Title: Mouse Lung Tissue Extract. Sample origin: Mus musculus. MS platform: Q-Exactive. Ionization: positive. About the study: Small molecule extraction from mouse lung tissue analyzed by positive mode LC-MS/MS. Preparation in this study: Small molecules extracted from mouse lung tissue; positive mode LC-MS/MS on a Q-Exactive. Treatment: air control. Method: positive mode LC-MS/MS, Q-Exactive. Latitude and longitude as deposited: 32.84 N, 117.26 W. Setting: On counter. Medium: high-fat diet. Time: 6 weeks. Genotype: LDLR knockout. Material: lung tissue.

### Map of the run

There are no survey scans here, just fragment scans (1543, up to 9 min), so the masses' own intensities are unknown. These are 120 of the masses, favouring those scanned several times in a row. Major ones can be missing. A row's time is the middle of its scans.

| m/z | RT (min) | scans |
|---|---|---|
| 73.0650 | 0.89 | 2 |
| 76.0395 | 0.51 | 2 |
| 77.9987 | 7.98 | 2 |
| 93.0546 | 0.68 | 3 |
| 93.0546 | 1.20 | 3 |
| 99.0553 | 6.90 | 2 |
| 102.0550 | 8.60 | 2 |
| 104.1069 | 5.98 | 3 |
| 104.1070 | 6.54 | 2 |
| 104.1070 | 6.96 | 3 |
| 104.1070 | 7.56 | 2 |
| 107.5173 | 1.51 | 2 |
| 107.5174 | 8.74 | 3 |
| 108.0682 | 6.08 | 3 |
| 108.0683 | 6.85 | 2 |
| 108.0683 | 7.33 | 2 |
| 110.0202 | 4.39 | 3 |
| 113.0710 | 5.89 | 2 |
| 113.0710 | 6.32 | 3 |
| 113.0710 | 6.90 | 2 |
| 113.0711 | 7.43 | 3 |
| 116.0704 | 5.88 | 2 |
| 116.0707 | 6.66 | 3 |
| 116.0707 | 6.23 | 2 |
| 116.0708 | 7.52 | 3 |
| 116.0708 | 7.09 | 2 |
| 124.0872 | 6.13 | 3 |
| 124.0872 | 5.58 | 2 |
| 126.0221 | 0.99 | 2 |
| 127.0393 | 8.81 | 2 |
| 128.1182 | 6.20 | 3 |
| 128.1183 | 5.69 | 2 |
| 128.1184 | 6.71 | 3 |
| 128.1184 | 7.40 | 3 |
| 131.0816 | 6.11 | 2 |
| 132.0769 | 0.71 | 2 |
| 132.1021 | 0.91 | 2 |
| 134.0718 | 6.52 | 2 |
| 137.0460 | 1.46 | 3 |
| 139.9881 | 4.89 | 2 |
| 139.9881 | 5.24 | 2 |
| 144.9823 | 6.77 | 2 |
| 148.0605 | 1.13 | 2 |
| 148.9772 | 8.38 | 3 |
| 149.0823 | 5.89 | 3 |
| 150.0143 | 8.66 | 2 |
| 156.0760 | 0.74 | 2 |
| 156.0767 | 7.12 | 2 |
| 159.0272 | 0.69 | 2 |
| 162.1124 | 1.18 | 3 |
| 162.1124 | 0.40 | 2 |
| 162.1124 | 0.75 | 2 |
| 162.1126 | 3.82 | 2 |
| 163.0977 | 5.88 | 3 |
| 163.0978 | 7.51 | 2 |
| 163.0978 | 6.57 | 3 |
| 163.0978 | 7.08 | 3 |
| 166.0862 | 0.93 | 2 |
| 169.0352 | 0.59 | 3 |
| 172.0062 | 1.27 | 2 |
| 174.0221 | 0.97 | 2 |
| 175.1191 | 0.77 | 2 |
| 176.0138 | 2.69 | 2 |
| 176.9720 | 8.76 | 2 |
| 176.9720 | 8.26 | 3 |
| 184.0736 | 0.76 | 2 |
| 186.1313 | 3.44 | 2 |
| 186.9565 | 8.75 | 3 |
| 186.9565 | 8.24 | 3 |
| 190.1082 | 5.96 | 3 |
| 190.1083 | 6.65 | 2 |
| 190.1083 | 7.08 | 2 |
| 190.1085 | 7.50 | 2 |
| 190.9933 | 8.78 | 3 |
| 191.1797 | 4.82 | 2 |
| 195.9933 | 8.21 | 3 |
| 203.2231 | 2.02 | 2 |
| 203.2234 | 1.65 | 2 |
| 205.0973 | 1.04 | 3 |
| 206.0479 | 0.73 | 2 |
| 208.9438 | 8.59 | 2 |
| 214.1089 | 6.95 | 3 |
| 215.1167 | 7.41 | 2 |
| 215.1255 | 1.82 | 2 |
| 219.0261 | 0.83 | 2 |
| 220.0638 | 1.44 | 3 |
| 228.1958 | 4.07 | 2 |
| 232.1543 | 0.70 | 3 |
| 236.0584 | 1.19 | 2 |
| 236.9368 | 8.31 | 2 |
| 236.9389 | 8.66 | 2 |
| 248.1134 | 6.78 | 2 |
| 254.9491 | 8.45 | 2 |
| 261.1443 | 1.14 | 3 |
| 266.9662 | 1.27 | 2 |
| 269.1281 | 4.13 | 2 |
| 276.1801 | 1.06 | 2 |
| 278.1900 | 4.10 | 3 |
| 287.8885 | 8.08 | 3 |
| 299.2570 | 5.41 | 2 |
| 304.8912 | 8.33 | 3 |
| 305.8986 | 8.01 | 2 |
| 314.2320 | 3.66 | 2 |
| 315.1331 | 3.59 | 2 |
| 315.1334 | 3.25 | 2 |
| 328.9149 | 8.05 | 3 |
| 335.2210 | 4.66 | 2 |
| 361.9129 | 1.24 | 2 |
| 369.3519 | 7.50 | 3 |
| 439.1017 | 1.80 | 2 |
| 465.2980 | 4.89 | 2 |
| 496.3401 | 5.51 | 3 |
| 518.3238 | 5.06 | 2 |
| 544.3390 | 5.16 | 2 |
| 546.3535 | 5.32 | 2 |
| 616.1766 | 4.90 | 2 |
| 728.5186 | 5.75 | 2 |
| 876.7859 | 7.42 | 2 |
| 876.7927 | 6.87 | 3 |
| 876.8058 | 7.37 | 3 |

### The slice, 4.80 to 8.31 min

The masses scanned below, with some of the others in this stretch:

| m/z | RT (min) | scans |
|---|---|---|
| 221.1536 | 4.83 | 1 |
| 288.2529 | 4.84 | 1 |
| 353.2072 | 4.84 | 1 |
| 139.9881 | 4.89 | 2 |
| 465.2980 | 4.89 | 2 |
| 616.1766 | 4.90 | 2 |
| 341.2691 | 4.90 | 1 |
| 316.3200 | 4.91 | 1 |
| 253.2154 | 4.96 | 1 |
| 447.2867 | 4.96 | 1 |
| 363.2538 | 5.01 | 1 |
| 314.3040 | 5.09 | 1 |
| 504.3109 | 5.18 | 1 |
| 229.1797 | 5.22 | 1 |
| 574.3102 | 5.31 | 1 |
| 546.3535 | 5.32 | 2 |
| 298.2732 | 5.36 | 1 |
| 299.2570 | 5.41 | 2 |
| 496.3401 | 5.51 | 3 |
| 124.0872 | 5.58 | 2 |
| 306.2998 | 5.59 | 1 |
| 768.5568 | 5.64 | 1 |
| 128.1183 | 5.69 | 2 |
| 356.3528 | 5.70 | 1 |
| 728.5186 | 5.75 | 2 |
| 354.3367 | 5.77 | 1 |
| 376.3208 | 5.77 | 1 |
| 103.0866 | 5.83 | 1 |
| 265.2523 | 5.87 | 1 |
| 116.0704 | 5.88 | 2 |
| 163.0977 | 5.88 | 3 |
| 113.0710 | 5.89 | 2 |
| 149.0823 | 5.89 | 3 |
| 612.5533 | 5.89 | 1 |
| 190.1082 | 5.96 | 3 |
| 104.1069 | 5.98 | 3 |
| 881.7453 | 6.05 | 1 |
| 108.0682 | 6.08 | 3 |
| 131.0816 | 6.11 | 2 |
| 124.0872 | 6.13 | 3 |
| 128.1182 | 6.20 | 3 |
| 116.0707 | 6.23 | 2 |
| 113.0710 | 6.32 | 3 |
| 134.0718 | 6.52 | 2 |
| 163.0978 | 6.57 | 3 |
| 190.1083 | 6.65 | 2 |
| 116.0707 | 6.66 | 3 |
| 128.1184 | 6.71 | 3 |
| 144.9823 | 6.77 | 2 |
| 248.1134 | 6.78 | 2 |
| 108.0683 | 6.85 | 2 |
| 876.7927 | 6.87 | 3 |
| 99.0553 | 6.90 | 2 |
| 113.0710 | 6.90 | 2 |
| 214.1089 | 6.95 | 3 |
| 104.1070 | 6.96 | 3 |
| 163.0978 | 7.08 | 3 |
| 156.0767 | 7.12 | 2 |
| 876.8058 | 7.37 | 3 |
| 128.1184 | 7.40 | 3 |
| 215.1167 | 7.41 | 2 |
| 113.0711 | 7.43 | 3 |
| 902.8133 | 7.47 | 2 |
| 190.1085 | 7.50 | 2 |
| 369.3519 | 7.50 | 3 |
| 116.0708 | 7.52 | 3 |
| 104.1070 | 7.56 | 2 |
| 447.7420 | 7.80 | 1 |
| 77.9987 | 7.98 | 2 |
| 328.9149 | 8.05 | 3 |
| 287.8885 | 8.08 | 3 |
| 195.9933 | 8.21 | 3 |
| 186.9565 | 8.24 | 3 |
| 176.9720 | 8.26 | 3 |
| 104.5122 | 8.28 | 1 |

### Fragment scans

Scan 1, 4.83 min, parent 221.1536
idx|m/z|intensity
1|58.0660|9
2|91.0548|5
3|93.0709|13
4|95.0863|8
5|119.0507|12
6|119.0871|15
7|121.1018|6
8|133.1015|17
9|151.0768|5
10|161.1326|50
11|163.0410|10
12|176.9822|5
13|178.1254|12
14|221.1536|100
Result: The ion is C14H21O2+. A better scan would help confirm this. Confidence 0.97.
Peak formulas, by exact mass:
221.1536 C14H21O2+ (precursor)
161.1326 C12H17+
133.1015 C10H13+
121.1018 C9H13+
95.0863 C7H11+
93.0709 C7H9+
91.0548 C7H7+

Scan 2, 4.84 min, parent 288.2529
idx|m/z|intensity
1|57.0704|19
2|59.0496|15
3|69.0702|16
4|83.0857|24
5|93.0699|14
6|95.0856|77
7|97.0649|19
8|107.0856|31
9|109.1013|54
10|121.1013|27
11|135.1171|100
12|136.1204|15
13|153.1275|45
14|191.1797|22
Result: Ion C16H34NO3+, likely [M+NH4]+ of C16H30O3; structure open. Confidence 0.87.
Chance of each structure for C16H30O3 [M+NH4]+:
7-(2-hydroxyethoxy)-2,4,7,9-tetramethyldec-5-yn-4-ol, CC(C)CC(C)(O)C#CC(C)(CC(C)C)OCCO (0.18)
other (0.82)
Peak formulas, by exact mass:
191.1797 C14H23+
153.1275 C10H17O+
135.1171 C10H15+
121.1013 C9H13+
109.1013 C8H13+
107.0856 C8H11+
97.0649 C6H9O+
95.0856 C7H11+
93.0699 C7H9+
83.0857 C6H11+
69.0702 C5H9+
59.0496 C3H7O+
57.0704 C4H9+

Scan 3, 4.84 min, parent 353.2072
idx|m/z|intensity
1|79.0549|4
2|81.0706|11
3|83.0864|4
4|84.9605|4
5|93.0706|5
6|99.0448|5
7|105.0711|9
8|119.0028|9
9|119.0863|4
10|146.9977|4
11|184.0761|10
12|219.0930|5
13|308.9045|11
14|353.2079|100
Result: Small ions: 119.0863 C9H11+, 99.0448 C5H7O2+, 93.0706 C7H9+, 83.0864 C6H11+, 81.0706 C6H9+, 79.0549 C6H7+. No confident formula. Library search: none.

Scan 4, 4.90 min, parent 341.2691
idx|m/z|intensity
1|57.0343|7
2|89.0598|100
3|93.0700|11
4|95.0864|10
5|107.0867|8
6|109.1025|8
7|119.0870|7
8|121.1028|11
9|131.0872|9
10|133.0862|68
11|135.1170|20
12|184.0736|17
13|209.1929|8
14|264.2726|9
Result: Tentatively 3-[(Z)-tetradec-9-enoyl]oxyhexanoic acid, CCCCC=CCCCCCCCC(=O)OC(CCC)CC(=O)O or a related isomer (C20H36O4, [M+H]+). Confidence 0.52.
Chance of each structure for C20H36O4 [M+H]+:
3-[(Z)-tetradec-9-enoyl]oxyhexanoic acid, CCCCC=CCCCCCCCC(=O)OC(CCC)CC(=O)O (0.19)
other (0.81)
Peak formulas, by exact mass:
135.1170 C10H15+
107.0867 C8H11+
95.0864 C7H11+
93.0700 C7H9+
57.0343 C3H5O+

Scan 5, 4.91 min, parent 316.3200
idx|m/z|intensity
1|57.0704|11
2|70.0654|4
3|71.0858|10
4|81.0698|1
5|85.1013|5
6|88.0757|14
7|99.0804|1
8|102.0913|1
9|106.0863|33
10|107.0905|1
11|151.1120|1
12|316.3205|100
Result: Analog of 2,2'-(Tetradecylimino)diethanol (CCCCCCCCCCCCCCN(CCO)CCO); mass difference +14.0157, +CH2. Ion C19H42NO2+, neutral C19H41NO2. The link is tentative.
Peak formulas, by exact mass:
316.3205 C19H42NO2+ (precursor)
106.0863 C4H12NO2+
102.0913 C5H12NO+
88.0757 C4H10NO+
85.1013 C6H13+
71.0858 C5H11+
70.0654 C4H8N+
57.0704 C4H9+

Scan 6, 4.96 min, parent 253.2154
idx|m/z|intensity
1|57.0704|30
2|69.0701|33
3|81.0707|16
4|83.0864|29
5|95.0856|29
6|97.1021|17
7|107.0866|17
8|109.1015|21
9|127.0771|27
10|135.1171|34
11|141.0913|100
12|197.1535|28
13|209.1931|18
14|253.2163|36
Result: Ion C16H29O2+, likely [M+H]+ of C16H28O2; structure open. Confidence 0.76.
Peak formulas, by exact mass:
253.2163 C16H29O2+ (precursor)
197.1535 C12H21O2+
141.0913 C8H13O2+
135.1171 C10H15+
109.1015 C8H13+
107.0866 C8H11+
97.1021 C7H13+
95.0856 C7H11+
83.0864 C6H11+
81.0707 C6H9+
69.0701 C5H9+
57.0704 C4H9+

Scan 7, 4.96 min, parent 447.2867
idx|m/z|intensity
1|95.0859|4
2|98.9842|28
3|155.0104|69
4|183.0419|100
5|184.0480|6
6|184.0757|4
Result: Best ion formula, uncertain: C23H44O6P+. This ion alone may not settle the call. Confidence 0.66.
Peak formulas, by exact mass:
183.0419 C5H12O5P+
155.0104 C3H8O5P+
98.9842 H4O4P+

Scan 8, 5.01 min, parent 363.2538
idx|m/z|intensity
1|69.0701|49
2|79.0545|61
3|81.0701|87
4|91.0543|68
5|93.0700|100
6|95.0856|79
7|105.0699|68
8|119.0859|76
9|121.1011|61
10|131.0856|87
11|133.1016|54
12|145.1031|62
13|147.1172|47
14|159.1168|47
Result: The ion is C22H35O4+. Confidence 1.00.
Peak formulas, by exact mass:
159.1168 C12H15+
147.1172 C11H15+
133.1016 C10H13+
131.0856 C10H11+
121.1011 C9H13+
119.0859 C9H11+
105.0699 C8H9+
95.0856 C7H11+
93.0700 C7H9+
91.0543 C7H7+
81.0701 C6H9+
79.0545 C6H7+
69.0701 C5H9+

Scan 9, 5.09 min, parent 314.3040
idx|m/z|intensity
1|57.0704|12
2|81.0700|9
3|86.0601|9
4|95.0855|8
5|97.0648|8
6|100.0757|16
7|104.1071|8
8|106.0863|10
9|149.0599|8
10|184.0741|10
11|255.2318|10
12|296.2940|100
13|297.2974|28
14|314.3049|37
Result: The ion is C19H40NO2+. Confidence 1.00.
Peak formulas, by exact mass:
314.3049 C19H40NO2+ (precursor)
296.2940 C19H38NO+
255.2318 C16H31O2+
106.0863 C4H12NO2+
104.1071 C5H14NO+
100.0757 C5H10NO+
97.0648 C6H9O+
95.0855 C7H11+
86.0601 C4H8NO+
81.0700 C6H9+
57.0704 C4H9+

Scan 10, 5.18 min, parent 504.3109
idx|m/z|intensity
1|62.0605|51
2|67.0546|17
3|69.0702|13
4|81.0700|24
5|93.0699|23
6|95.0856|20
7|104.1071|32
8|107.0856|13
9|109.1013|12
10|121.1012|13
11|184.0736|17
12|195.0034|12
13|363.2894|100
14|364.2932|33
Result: The ion is C25H47NO7P+. Confidence 1.00. Likely class: Glycerophospholipids.
Peak formulas, by exact mass:
363.2894 C23H39O3+
184.0736 C5H15NO4P+
121.1012 C9H13+
109.1013 C8H13+
107.0856 C8H11+
104.1071 C5H14NO+
95.0856 C7H11+
93.0699 C7H9+
81.0700 C6H9+
69.0702 C5H9+
67.0546 C5H7+
62.0605 C2H8NO+

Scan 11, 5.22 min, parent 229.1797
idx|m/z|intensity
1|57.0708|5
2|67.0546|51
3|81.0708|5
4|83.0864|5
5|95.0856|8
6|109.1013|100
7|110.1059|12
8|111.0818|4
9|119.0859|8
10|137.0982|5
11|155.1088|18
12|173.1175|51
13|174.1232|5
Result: Ion C13H25O3+, likely [M+H]+ of C13H24O3; structure open. Confidence 0.96.
Chance of each structure for C13H24O3 [M+H]+:
butyl 8-oxononanoate, CCCCOC(=O)CCCCCCC(C)=O (0.11)
5-(butoxymethyl)-3-butyloxolan-2-one, CCCCOCC1CC(CCCC)C(=O)O1 (0.03)
other (0.86)
Peak formulas, by exact mass:
173.1175 C9H17O3+
119.0859 C9H11+
109.1013 C8H13+
95.0856 C7H11+
83.0864 C6H11+
81.0708 C6H9+
67.0546 C5H7+
57.0708 C4H9+

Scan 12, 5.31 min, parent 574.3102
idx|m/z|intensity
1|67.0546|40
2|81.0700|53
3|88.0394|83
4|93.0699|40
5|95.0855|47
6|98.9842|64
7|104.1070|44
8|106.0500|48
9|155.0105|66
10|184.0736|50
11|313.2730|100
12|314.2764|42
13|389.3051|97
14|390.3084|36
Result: A weak lead: LPS 22:4, C28H48NO9P, [M+H]+. Confidence 0.64.
Peak formulas, by exact mass:
389.3051 C25H41O3+
313.2730 C19H37O3+
184.0736 C5H15NO4P+
155.0105 C3H8O5P+
106.0500 C3H8NO3+
104.1070 C5H14NO+
98.9842 H4O4P+
95.0855 C7H11+
93.0699 C7H9+
88.0394 C3H6NO2+
81.0700 C6H9+
67.0546 C5H7+

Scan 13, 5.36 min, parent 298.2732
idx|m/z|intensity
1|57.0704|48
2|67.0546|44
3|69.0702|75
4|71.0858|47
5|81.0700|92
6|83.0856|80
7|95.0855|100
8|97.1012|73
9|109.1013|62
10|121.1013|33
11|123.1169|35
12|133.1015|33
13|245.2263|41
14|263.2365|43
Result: The ion is C18H36NO2+. May be an in-source fragment. Confidence 1.00.
Peak formulas, by exact mass:
263.2365 C18H31O+
245.2263 C18H29+
133.1015 C10H13+
123.1169 C9H15+
121.1013 C9H13+
109.1013 C8H13+
97.1012 C7H13+
95.0855 C7H11+
83.0856 C6H11+
81.0700 C6H9+
71.0858 C5H11+
69.0702 C5H9+
67.0546 C5H7+
57.0704 C4H9+

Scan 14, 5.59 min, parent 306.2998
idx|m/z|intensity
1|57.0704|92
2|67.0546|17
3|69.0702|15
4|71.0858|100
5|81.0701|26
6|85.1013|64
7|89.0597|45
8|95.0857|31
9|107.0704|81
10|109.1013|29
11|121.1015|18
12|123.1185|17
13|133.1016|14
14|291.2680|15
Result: Ion C17H40NO3+, likely [M+NH4]+ of C17H36O3; structure open. Confidence 0.93.
Chance of each structure for C17H36O3 [M+NH4]+:
2-(2-tridecoxyethoxy)ethanol, CCCCCCCCCCCCCOCCOCCO (0.16)
other (0.84)
Peak formulas, by exact mass:
121.1015 C9H13+
109.1013 C8H13+
107.0704 C4H11O3+
95.0857 C7H11+
85.1013 C6H13+
81.0701 C6H9+
71.0858 C5H11+
69.0702 C5H9+
67.0546 C5H7+
57.0704 C4H9+

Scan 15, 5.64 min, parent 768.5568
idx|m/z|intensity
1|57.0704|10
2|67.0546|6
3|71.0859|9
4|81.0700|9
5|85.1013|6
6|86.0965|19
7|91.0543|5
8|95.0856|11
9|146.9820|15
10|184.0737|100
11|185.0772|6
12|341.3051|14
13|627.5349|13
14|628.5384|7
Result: The ion is C43H79NO8P+. Confidence 0.95. Likely class: Glycerophospholipids.
Peak formulas, by exact mass:
627.5349 C41H71O4+
341.3051 C21H41O3+
184.0737 C5H15NO4P+
95.0856 C7H11+
91.0543 C7H7+
86.0965 C5H12N+
85.1013 C6H13+
81.0700 C6H9+
71.0859 C5H11+
67.0546 C5H7+
57.0704 C4H9+

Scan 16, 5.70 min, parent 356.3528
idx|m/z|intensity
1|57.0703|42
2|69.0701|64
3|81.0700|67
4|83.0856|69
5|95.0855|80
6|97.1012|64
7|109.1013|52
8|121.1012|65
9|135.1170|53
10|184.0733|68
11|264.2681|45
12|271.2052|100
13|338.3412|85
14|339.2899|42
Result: Precursor loses H2O to 338.3412. Small ions: 135.1170 C10H15+, 121.1012 C9H13+, 109.1013 C8H13+, 97.1012 C7H13+, 95.0855 C7H11+, 83.0856 C6H11+, 81.0700 C6H9+, 69.0701 C5H9+, 57.0703 C4H9+. No confident formula. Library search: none.

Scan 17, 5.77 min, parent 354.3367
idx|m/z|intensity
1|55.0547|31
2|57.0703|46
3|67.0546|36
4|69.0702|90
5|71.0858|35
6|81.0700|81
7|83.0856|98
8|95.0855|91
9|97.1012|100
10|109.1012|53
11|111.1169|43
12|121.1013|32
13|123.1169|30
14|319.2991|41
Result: The ion is C22H44NO2+. Confidence 1.00.
Peak formulas, by exact mass:
319.2991 C22H39O+
123.1169 C9H15+
121.1013 C9H13+
111.1169 C8H15+
109.1012 C8H13+
97.1012 C7H13+
95.0855 C7H11+
83.0856 C6H11+
81.0700 C6H9+
71.0858 C5H11+
69.0702 C5H9+
67.0546 C5H7+
57.0703 C4H9+
55.0547 C4H7+

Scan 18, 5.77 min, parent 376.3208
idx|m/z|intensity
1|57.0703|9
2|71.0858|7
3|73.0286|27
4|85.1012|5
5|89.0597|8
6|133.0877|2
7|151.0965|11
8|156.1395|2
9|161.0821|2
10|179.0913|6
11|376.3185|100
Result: Best ion formula, uncertain: C22H43NNaO2+. This ion alone may not settle the call. Confidence 0.85.
Peak formulas, by exact mass:
376.3185 C22H43NNaO2+ (precursor)
156.1395 C9H18NO+
85.1012 C6H13+
73.0286 C3H5O2+
71.0858 C5H11+
57.0703 C4H9+

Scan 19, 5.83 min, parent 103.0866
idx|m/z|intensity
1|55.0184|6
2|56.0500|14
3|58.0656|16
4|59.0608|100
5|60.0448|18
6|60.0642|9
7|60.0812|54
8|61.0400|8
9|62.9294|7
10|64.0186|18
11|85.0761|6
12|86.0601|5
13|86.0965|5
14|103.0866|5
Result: Ion C4H11N2O+, likely [M+H]+ of C4H10N2O; structure open. Confidence 0.80.
Peak formulas, by exact mass:
103.0866 C4H11N2O+ (precursor)
86.0601 C4H8NO+
85.0761 C4H9N2+
60.0812 C3H10N+
60.0448 C2H6NO+
59.0608 C2H7N2+
58.0656 C3H8N+
56.0500 C3H6N+
55.0184 C3H3O+

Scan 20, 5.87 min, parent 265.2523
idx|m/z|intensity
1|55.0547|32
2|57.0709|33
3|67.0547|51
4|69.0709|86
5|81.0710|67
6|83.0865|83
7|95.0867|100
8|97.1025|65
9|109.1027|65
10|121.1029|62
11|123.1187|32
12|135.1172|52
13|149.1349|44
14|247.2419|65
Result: Precursor loses H2O to 247.2419. Tentative formulas, best first: C18H33O+, score 0.93. Assuming C18H33O+: assigned product ions: 247.2419 C18H31+, 135.1172 C10H15+, 95.0867 C7H11+, 83.0865 C6H11+, 81.0710 C6H9+, 69.0709 C5H9+, 67.0547 C5H7+, 57.0709 C4H9+, 55.0547 C4H7+. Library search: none.

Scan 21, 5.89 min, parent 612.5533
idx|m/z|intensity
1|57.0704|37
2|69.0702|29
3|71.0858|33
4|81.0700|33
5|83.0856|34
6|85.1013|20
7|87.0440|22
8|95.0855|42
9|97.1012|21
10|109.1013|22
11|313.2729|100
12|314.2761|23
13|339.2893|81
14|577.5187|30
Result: Level 3: DG 16:0_18:1 | C37H70O5 | [M+NH4]+.
Peak formulas, by exact mass:
577.5187 C37H69O4+
339.2893 C21H39O3+
313.2729 C19H37O3+
109.1013 C8H13+
97.1012 C7H13+
95.0855 C7H11+
87.0440 C4H7O2+
85.1013 C6H13+
83.0856 C6H11+
81.0700 C6H9+
71.0858 C5H11+
69.0702 C5H9+
57.0704 C4H9+

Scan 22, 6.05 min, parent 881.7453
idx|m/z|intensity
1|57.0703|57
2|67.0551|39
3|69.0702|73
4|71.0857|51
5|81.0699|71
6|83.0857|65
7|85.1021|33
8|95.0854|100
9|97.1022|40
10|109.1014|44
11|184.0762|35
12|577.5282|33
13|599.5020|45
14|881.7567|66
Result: Small ions: 109.1014 C8H13+, 97.1022 C7H13+, 95.0854 C7H11+, 85.1021 C6H13+, 83.0857 C6H11+, 81.0699 C6H9+, 71.0857 C5H11+, 69.0702 C5H9+, 67.0551 C5H7+, 57.0703 C4H9+. No confident formula. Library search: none.

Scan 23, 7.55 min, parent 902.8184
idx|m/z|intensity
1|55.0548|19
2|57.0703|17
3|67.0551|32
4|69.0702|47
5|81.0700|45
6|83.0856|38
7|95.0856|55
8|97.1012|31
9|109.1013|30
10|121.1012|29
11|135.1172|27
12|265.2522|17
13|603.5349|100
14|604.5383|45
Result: Lipid: TG 54:3 (C57H104O6, [M+NH4]+). Only the total of carbons and double bonds is known.
Peak formulas, by exact mass:
603.5349 C39H71O4+
265.2522 C18H33O+
135.1172 C10H15+
121.1012 C9H13+
109.1013 C8H13+
97.1012 C7H13+
95.0856 C7H11+
83.0856 C6H11+
81.0700 C6H9+
69.0702 C5H9+
67.0551 C5H7+
57.0703 C4H9+
55.0548 C4H7+

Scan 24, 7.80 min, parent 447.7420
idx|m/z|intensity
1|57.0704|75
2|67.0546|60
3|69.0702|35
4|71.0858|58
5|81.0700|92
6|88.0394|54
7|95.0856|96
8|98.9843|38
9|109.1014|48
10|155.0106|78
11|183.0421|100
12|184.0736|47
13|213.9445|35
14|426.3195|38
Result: Small ions: 109.1014 C8H13+, 95.0856 C7H11+, 88.0394 C3H6NO2+, 81.0700 C6H9+, 71.0858 C5H11+, 69.0702 C5H9+, 67.0546 C5H7+, 57.0704 C4H9+. No confident formula. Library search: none.

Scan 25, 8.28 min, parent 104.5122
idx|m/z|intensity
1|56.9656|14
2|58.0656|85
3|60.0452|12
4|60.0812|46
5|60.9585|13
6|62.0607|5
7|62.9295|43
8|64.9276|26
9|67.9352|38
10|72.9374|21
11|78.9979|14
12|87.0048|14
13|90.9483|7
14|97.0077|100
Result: No confident formula. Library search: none.

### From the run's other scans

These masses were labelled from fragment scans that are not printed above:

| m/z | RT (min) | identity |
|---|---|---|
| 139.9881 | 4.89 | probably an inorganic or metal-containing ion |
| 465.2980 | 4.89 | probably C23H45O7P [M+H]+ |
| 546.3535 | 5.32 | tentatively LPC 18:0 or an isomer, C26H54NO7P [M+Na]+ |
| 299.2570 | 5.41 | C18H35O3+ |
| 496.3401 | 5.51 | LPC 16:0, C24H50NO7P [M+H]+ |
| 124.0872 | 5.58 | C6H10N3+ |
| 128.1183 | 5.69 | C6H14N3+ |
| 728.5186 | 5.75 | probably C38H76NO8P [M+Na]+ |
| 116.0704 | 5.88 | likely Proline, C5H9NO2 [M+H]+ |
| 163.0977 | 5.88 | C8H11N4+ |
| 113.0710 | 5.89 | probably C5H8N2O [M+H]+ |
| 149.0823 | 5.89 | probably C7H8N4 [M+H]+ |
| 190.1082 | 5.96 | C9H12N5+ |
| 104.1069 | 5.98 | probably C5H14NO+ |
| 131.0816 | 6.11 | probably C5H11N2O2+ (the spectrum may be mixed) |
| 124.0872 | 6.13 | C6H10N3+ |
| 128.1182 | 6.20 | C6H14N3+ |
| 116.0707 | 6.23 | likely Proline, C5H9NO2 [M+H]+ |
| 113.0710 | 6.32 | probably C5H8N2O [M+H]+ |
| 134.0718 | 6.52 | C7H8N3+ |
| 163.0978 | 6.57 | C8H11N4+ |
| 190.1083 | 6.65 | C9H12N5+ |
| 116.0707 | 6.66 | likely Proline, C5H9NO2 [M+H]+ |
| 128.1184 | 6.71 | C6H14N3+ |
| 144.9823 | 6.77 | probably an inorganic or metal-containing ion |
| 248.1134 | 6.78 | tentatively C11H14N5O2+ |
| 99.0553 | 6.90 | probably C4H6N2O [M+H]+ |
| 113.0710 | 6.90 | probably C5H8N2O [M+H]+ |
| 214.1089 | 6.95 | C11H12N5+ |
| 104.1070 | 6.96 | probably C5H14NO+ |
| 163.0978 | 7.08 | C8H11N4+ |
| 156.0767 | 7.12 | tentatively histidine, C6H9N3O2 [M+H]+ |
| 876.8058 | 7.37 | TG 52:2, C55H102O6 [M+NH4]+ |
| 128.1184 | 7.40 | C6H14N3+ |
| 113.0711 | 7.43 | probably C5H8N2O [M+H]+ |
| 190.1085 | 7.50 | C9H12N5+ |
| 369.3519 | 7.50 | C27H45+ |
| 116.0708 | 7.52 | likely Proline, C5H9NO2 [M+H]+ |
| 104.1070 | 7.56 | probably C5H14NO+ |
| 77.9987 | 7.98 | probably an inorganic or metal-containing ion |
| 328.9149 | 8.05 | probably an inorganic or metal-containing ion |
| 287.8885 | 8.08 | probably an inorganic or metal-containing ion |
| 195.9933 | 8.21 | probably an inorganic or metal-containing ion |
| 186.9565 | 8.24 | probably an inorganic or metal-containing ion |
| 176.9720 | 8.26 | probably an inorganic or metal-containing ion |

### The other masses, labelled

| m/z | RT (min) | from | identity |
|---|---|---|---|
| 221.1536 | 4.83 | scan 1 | probably C14H21O2+ |
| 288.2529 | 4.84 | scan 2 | probably C16H30O3 [M+NH4]+ |
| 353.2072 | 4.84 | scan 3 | unknown |
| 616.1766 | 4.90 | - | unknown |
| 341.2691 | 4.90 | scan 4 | tentatively 3-[(Z)-tetradec-9-enoyl]oxyhexanoic acid or an isomer, C20H36O4 [M+H]+ |
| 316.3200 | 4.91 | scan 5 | C19H42NO2+ |
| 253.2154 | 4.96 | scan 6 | probably C16H28O2 [M+H]+ |
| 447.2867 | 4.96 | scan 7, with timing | probably [M+H-H2O]+ of the molecule that gives 465.2980 (C23H45O7P) |
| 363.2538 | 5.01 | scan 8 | C22H35O4+ |
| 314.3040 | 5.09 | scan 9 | C19H40NO2+ |
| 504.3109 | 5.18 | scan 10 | C25H47NO7P+ |
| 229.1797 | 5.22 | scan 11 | probably C13H24O3 [M+H]+ |
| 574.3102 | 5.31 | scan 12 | tentatively LPS 22:4, C28H48NO9P [M+H]+ |
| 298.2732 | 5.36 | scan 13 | C18H36NO2+ |
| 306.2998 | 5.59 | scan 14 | probably C17H36O3 [M+NH4]+ |
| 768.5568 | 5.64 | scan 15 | C43H79NO8P+ |
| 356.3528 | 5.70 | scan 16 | unknown |
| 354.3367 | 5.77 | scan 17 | C22H44NO2+ |
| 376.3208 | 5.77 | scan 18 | tentatively C22H43NNaO2+ |
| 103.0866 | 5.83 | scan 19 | probably C4H10N2O [M+H]+ |
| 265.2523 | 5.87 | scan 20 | unknown |
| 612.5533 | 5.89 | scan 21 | DG 16:0_18:1, C37H70O5 [M+NH4]+ |
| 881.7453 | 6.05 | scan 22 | unknown |
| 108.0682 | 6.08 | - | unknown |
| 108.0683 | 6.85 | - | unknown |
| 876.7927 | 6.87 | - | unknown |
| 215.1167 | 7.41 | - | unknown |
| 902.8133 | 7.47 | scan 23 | TG 54:3, C57H104O6 [M+NH4]+ |
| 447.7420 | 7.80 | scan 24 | unknown |
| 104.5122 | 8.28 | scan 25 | unknown |

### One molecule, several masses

- At 4.89 min, 2 masses probably come from one molecule, C23H45O7P: 465.2980 [M+H]+ and 447.2867 [M+H-H2O]+.